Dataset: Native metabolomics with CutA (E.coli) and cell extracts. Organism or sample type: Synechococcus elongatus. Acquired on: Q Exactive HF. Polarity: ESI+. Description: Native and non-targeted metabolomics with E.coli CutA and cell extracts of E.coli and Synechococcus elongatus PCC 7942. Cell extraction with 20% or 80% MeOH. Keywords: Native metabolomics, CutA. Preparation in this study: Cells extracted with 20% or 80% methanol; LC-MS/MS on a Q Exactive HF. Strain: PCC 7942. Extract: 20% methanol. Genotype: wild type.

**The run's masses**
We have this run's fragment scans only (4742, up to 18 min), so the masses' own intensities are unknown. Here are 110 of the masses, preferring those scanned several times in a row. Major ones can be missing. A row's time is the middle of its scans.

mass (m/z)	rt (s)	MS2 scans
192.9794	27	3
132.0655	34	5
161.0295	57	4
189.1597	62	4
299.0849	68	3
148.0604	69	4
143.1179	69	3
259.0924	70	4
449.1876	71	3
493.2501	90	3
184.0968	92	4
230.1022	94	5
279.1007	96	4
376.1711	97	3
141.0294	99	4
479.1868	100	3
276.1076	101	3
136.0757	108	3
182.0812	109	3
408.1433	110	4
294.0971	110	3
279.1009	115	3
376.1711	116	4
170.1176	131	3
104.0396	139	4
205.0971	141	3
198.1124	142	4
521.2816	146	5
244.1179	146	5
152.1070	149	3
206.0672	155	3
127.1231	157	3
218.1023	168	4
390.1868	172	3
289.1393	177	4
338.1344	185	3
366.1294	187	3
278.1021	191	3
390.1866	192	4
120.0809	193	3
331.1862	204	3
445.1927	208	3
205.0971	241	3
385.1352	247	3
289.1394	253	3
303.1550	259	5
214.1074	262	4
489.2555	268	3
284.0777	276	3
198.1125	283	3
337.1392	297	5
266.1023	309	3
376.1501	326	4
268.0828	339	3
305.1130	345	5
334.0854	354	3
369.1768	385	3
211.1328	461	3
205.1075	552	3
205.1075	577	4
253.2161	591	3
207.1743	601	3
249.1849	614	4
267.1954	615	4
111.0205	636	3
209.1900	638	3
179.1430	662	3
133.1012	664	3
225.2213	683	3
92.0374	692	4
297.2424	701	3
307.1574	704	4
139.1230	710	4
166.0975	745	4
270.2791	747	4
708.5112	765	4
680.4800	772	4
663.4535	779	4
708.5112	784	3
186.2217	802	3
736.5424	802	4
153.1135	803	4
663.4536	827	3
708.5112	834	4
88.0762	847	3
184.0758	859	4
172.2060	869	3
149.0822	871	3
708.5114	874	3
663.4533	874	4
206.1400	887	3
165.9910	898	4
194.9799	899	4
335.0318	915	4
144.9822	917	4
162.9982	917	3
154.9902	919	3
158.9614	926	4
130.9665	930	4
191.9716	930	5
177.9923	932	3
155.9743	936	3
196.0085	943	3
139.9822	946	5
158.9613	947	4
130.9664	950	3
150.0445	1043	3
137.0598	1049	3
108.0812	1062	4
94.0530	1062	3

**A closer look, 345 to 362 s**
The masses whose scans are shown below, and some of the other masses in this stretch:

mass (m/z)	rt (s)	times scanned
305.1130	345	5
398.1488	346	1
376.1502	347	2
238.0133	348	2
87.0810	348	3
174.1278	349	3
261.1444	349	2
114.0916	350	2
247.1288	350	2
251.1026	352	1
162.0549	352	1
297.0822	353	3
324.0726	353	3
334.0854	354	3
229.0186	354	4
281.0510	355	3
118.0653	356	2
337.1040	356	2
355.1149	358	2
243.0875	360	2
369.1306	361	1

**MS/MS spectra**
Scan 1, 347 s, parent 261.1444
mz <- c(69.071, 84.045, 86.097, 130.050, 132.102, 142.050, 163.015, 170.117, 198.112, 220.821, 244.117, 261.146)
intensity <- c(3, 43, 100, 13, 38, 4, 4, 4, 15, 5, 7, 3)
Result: Tentatively 2-[[(4S)-4-amino-4-carboxybutanoyl]amino]hexanoic acid, CCCCC(NC(=O)CCC(N)C(=O)O)C(=O)O or a related isomer (C11H20N2O5, [M+H]+). Class: Carboxylic acids and derivatives.
Peak formulas, by exact mass:
  m/z 84.045 C4H6NO+ (loss of C7H15NO4)
  m/z 86.097 C5H12N+ (loss of C6H9NO5)
  m/z 130.050 C5H8NO3+ (loss of C6H13NO2)
  m/z 132.102 C6H14NO2+ (loss of C5H7NO3)
  m/z 142.050 C6H8NO3+ (loss of C5H13NO2)
  m/z 170.117 C9H16NO2+ (loss of C2H5NO3)
  m/z 198.112 C10H16NO3+ (loss of CH5NO2)
  m/z 261.146 C11H21N2O5+ (precursor)

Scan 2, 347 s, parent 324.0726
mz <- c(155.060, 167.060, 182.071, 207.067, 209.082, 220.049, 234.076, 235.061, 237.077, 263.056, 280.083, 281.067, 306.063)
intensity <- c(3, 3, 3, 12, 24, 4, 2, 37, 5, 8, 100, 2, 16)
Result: Ion C15H10N5O4+, likely [M+H]+ of C15H9N5O4; structure open.
Peak formulas, by exact mass:
  m/z 207.067 C12H7N4+ (loss of C3H3NO4)
  m/z 209.082 C12H9N4+ (loss of C3HNO4)
  m/z 235.061 C13H7N4O+ (loss of C2H3NO3)
  m/z 237.077 C13H9N4O+ (loss of C2HNO3)
  m/z 280.083 C14H10N5O2+ (loss of CO2)
  m/z 306.063 C15H8N5O3+ (loss of H2O)

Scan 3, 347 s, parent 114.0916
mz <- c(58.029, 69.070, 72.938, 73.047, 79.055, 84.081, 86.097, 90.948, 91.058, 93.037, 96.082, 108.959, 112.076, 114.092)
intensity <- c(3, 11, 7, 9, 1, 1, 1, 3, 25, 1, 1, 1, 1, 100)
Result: Ion C6H12NO+, likely [M+H]+ of C6H11NO; structure open.

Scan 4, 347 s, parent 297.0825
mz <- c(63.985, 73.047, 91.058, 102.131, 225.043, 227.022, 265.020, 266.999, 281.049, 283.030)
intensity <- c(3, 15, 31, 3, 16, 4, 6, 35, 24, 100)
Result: Likely iron adduct ion: FeC10H25O4S+.

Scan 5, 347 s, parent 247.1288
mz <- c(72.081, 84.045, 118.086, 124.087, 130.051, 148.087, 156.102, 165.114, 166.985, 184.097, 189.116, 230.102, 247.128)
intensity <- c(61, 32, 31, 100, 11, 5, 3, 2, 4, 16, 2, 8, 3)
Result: Ion C10H19N2O5+, likely [M+H]+ of C10H18N2O5; structure open.
Peak formulas, by exact mass:
  m/z 72.081 C4H10N+ (loss of C6H9NO5)
  m/z 84.045 C4H6NO+ (loss of C6H13NO4)
  m/z 118.086 C5H12NO2+ (loss of C5H7NO3)
  m/z 130.051 C5H8NO3+ (loss of C5H11NO2)
  m/z 184.097 C9H14NO3+ (loss of CH5NO2)
  m/z 230.102 C10H16NO5+ (loss of NH3)
  m/z 247.128 C10H19N2O5+ (precursor)
Ranked candidates for C10H18N2O5 [M+H]+:
  gamma-glutamylvaline, CC(C)C(NC(=O)CCC(N)C(=O)O)C(=O)O (28%)
  2-amino-5-[[(1S)-1-carboxybutyl]amino]-5-oxopentanoic acid, CCCC(NC(=O)CCC(N)C(=O)O)C(=O)O (8%)
  H-glu-val-oh, CC(C)C(NC(=O)C(N)CCC(=O)O)C(=O)O (4%)
  something else (60%)

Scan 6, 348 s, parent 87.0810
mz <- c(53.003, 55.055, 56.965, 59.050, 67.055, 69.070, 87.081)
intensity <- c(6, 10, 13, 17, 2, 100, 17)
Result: Ion C5H11O+, likely [M+H]+ of C5H10O; structure open.
Peak formulas, by exact mass:
  m/z 55.055 C4H7+ (loss of CH4O)
  m/z 59.050 C3H7O+ (loss of C2H4)
  m/z 69.070 C5H9+ (loss of H2O)
  m/z 87.081 C5H11O+ (precursor)
Ranked candidates for C5H10O [M+H]+:
  Pentanal, CCCCC=O (28%)
  Cyclopentanol, OC1CCCC1 (6%)
  1-Penten-3-ol, C=CC(O)CC (5%)
  Tetrahydropyran, C1CCOCC1 (5%)
  something else (56%)

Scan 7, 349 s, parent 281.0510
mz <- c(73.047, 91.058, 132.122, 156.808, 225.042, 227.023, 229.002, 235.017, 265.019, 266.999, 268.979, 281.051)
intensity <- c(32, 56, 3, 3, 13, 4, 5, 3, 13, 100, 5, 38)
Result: Reads as siloxane background ion.

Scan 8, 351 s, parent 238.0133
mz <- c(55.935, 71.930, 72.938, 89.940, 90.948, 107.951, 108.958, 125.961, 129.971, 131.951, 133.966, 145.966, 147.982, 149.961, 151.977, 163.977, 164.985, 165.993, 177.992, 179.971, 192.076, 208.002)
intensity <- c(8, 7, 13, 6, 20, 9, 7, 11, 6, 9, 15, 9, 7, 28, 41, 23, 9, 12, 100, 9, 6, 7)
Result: Reads as inorganic or metal-containing ion.

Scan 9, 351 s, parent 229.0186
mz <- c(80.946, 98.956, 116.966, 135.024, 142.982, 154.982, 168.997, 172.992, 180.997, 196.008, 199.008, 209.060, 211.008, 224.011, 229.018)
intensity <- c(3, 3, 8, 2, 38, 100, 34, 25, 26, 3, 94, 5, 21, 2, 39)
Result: Neutral losses: H2O to 211.008, CH2O to 199.008, C2H4O2 to 168.997.

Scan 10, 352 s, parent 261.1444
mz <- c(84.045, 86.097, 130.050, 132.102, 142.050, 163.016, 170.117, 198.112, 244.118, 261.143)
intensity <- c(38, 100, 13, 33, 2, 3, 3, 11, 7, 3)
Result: Tentatively 2-[[(4S)-4-amino-4-carboxybutanoyl]amino]hexanoic acid, CCCCC(NC(=O)CCC(N)C(=O)O)C(=O)O or a related isomer (C11H20N2O5, [M+H]+). Class: Carboxylic acids and derivatives.
Peak formulas, by exact mass:
  m/z 84.045 C4H6NO+ (loss of C7H15NO4)
  m/z 86.097 C5H12N+ (loss of C6H9NO5)
  m/z 130.050 C5H8NO3+ (loss of C6H13NO2)
  m/z 132.102 C6H14NO2+ (loss of C5H7NO3)
  m/z 198.112 C10H16NO3+ (loss of CH5NO2)
  m/z 244.118 C11H18NO5+ (loss of NH3)
  m/z 261.143 C11H21N2O5+ (precursor)

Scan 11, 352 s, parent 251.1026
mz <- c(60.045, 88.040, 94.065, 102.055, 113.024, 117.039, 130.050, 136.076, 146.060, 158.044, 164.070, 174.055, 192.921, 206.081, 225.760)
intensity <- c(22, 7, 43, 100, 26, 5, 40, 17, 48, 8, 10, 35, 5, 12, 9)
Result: Tentatively methyl 4-(2-aminophenyl)-2-formamido-4-oxobutanoate, COC(=O)C(CC(=O)c1ccccc1N)NC=O or a related isomer (C12H14N2O4, [M+H]+). Class: Carboxylic acids and derivatives.
Peak formulas, by exact mass:
  m/z 60.045 C2H6NO+ (loss of C10H9NO3)
  m/z 88.040 C3H6NO2+ (loss of C9H9NO2)
  m/z 94.065 C6H8N+ (loss of C6H7NO4)
  m/z 102.055 C4H8NO2+ (loss of C8H7NO2)
  m/z 113.024 C5H5O3+ (loss of C7H10N2O)
  m/z 130.050 C5H8NO3+ (loss of C7H7NO)
  m/z 136.076 C8H10NO+ (loss of C4H5NO3)
  m/z 146.060 C9H8NO+ (loss of C3H7NO3)
  m/z 164.070 C9H10NO2+ (loss of C3H5NO2)
  m/z 174.055 C10H8NO2+ (loss of C2H7NO2)
  m/z 206.081 C11H12NO3+ (loss of CH3NO)
Ranked candidates for C12H14N2O4 [M+H]+:
  methyl 4-(2-aminophenyl)-2-formamido-4-oxobutanoate, COC(=O)C(CC(=O)c1ccccc1N)NC=O (34%)
  something else (66%)

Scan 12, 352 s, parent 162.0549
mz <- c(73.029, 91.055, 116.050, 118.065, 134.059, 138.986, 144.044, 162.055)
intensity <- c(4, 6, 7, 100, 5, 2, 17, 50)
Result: [M+H]+ of Indole-3-carboxylic acid (C9H7NO2); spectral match. O=C(O)c1c[nH]c2ccccc12 Regioisomers cannot be ruled out by MS2.
Peak formulas, by exact mass:
  m/z 91.055 C7H7+ (loss of C2HNO2)
  m/z 116.050 C8H6N+ (loss of CH2O2)
  m/z 118.065 C8H8N+ (loss of CO2)
  m/z 144.044 C9H6NO+ (loss of H2O)
  m/z 162.055 C9H8NO2+ (precursor)

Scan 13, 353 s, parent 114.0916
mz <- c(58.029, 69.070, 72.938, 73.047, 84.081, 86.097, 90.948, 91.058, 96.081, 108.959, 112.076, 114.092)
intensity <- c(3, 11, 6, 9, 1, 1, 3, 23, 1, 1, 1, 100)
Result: Ion C6H12NO+, likely [M+H]+ of C6H11NO; structure open.

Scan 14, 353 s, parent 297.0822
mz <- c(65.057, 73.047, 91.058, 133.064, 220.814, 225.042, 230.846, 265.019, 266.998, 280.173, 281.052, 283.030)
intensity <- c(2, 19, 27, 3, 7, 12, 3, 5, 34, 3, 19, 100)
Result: Likely iron adduct ion: FeC10H25O4S+.

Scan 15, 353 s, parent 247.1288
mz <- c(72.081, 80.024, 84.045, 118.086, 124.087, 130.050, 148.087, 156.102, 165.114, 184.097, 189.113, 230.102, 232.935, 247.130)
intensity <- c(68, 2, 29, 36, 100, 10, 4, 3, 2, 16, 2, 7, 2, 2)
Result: Ion C10H19N2O5+, likely [M+H]+ of C10H18N2O5; structure open. Class: Carboxylic acids and derivatives.
Peak formulas, by exact mass:
  m/z 72.081 C4H10N+ (loss of C6H9NO5)
  m/z 84.045 C4H6NO+ (loss of C6H13NO4)
  m/z 118.086 C5H12NO2+ (loss of C5H7NO3)
  m/z 130.050 C5H8NO3+ (loss of C5H11NO2)
  m/z 184.097 C9H14NO3+ (loss of CH5NO2)
  m/z 230.102 C10H16NO5+ (loss of NH3)
  m/z 247.130 C10H19N2O5+ (precursor)
Ranked candidates for C10H18N2O5 [M+H]+:
  gamma-glutamylvaline, CC(C)C(NC(=O)CCC(N)C(=O)O)C(=O)O (28%)
  2-amino-5-[[(1S)-1-carboxybutyl]amino]-5-oxopentanoic acid, CCCC(NC(=O)CCC(N)C(=O)O)C(=O)O (8%)
  H-glu-val-oh, CC(C)C(NC(=O)C(N)CCC(=O)O)C(=O)O (4%)
  something else (60%)

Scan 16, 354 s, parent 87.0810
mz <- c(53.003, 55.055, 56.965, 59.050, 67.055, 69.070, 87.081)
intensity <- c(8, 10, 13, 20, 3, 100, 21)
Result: Ion C5H11O+, likely [M+H]+ of C5H10O; structure open.
Peak formulas, by exact mass:
  m/z 55.055 C4H7+ (loss of CH4O)
  m/z 59.050 C3H7O+ (loss of C2H4)
  m/z 69.070 C5H9+ (loss of H2O)
  m/z 87.081 C5H11O+ (precursor)
Ranked candidates for C5H10O [M+H]+:
  Pentanal, CCCCC=O (28%)
  Cyclopentanol, OC1CCCC1 (6%)
  1-Penten-3-ol, C=CC(O)CC (5%)
  Tetrahydropyran, C1CCOCC1 (5%)
  something else (56%)

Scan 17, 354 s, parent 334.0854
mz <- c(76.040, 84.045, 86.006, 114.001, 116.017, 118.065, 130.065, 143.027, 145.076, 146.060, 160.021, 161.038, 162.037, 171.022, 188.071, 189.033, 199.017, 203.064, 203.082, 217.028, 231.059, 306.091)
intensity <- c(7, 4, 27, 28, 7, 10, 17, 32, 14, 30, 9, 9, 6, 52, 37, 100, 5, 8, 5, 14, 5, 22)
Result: Ion C15H16N3O4S+, likely [M+H]+ of C15H15N3O4S; structure open.
Peak formulas, by exact mass:
  m/z 76.040 C2H6NO2+
  m/z 84.045 C4H6NO+
  m/z 86.006 C3H4NS+
  m/z 114.001 C4H4NOS+
  m/z 116.017 C4H6NOS+
  m/z 118.065 C8H8N+
  m/z 130.065 C9H8N+
  m/z 143.027 C5H7N2OS+ (loss of C10H9NO3)
  m/z 145.076 C9H9N2+ (loss of C6H7NO4S)
  m/z 146.060 C9H8NO+ (loss of C6H8N2O3S)
  m/z 160.021 C9H6NS+ (loss of C6H10N2O4)
  m/z 162.037 C9H8NS+ (loss of C6H8N2O4)
  m/z 188.071 C11H10NO2+ (loss of C4H6N2O2S)
  m/z 189.033 C6H9N2O3S+ (loss of C9H7NO)
  m/z 199.017 C7H7N2O3S+ (loss of C8H9NO)
  m/z 203.064 C11H11N2S+ (loss of C4H5NO4)
  m/z 203.082 C11H11N2O2+ (loss of C4H5NO2S)
  m/z 217.028 C7H9N2O4S+ (loss of C8H7N)
  m/z 231.059 C12H11N2OS+ (loss of C3H5NO3)
  m/z 306.091 C14H16N3O3S+ (loss of CO)

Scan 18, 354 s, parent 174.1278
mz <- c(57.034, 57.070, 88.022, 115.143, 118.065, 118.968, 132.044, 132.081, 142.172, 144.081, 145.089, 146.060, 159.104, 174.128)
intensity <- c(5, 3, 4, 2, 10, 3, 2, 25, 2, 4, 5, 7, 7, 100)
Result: Likely 2,2,4-Trimethyl-1,2-dihydroquinoline, CC1=CC(C)(C)Nc2ccccc21 (C12H15N, [M+H]+).
Peak formulas, by exact mass:
  m/z 57.070 C4H9+ (loss of C8H7N)
  m/z 118.065 C8H8N+ (loss of C4H8)
  m/z 132.081 C9H10N+ (loss of C3H6)
  m/z 144.081 C10H10N+ (loss of C2H6)
  m/z 145.089 C10H11N+•
  m/z 159.104 C11H13N+•
  m/z 174.128 C12H16N+ (precursor)
Ranked candidates for C12H15N [M+H]+:
  2,2,4-Trimethyl-1,2-dihydroquinoline, CC1=CC(C)(C)Nc2ccccc21 (75%)
  something else (25%)

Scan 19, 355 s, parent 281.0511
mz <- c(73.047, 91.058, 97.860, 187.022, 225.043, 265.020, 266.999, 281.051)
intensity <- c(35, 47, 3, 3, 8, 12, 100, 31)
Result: Reads as siloxane background ion.

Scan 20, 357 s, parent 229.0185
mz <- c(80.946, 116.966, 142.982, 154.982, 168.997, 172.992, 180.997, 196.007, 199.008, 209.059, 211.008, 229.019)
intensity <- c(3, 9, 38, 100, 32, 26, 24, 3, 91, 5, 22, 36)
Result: Neutral losses: H2O to 211.008, CH2O to 199.008, C2H4O2 to 168.997.

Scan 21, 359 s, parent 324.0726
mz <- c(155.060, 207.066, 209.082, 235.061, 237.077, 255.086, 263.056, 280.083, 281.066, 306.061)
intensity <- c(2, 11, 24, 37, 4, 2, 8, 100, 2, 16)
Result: Ion C15H10N5O4+, likely [M+H]+ of C15H9N5O4; structure open.
Peak formulas, by exact mass:
  m/z 207.066 C12H7N4+ (loss of C3H3NO4)
  m/z 209.082 C12H9N4+ (loss of C3HNO4)
  m/z 235.061 C13H7N4O+ (loss of C2H3NO3)
  m/z 237.077 C13H9N4O+ (loss of C2HNO3)
  m/z 280.083 C14H10N5O2+ (loss of CO2)

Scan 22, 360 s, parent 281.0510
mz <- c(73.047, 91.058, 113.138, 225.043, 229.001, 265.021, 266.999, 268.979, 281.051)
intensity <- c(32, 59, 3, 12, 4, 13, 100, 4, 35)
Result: Reads as siloxane background ion.

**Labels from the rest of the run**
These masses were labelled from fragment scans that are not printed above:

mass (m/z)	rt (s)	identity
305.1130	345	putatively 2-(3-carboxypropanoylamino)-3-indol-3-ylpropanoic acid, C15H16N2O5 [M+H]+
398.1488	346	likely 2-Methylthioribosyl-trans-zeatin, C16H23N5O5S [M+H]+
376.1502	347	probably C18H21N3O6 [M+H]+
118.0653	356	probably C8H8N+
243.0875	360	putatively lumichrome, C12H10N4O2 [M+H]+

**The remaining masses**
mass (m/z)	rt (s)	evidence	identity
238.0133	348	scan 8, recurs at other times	probably an inorganic or metal-containing ion (perhaps background, or a peak's tail)
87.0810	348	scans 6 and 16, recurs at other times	probably C5H10O [M+H]+ (perhaps background, or a peak's tail)
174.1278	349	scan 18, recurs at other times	likely 2,2,4-Trimethyl-1,2-dihydroquinoline, C12H15N [M+H]+, usually a lab contaminant (perhaps background, or a peak's tail)
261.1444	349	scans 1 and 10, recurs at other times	tentatively 2-[[(4S)-4-amino-4-carboxybutanoyl]amino]hexanoic acid or an isomer, C11H20N2O5 [M+H]+ (perhaps background, or a peak's tail)
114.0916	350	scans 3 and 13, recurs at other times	probably C6H11NO [M+H]+ (perhaps background, or a peak's tail)
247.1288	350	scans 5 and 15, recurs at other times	probably C10H18N2O5 [M+H]+ (perhaps background, or a peak's tail)
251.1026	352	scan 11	tentatively methyl 4-(2-aminophenyl)-2-formamido-4-oxobutanoate or an isomer, C12H14N2O4 [M+H]+
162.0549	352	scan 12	putatively Indole-3-carboxylic acid, C9H7NO2 [M+H]+
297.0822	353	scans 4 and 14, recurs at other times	probably an iron adduct ion (perhaps background, or a peak's tail)
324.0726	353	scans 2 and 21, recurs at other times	probably C15H9N5O4 [M+H]+ (perhaps background, or a peak's tail)
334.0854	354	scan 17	probably C15H15N3O4S [M+H]+
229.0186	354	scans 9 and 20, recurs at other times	not assigned (perhaps background, or a peak's tail)
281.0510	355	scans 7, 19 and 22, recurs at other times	probably a siloxane background ion (perhaps background, or a peak's tail)
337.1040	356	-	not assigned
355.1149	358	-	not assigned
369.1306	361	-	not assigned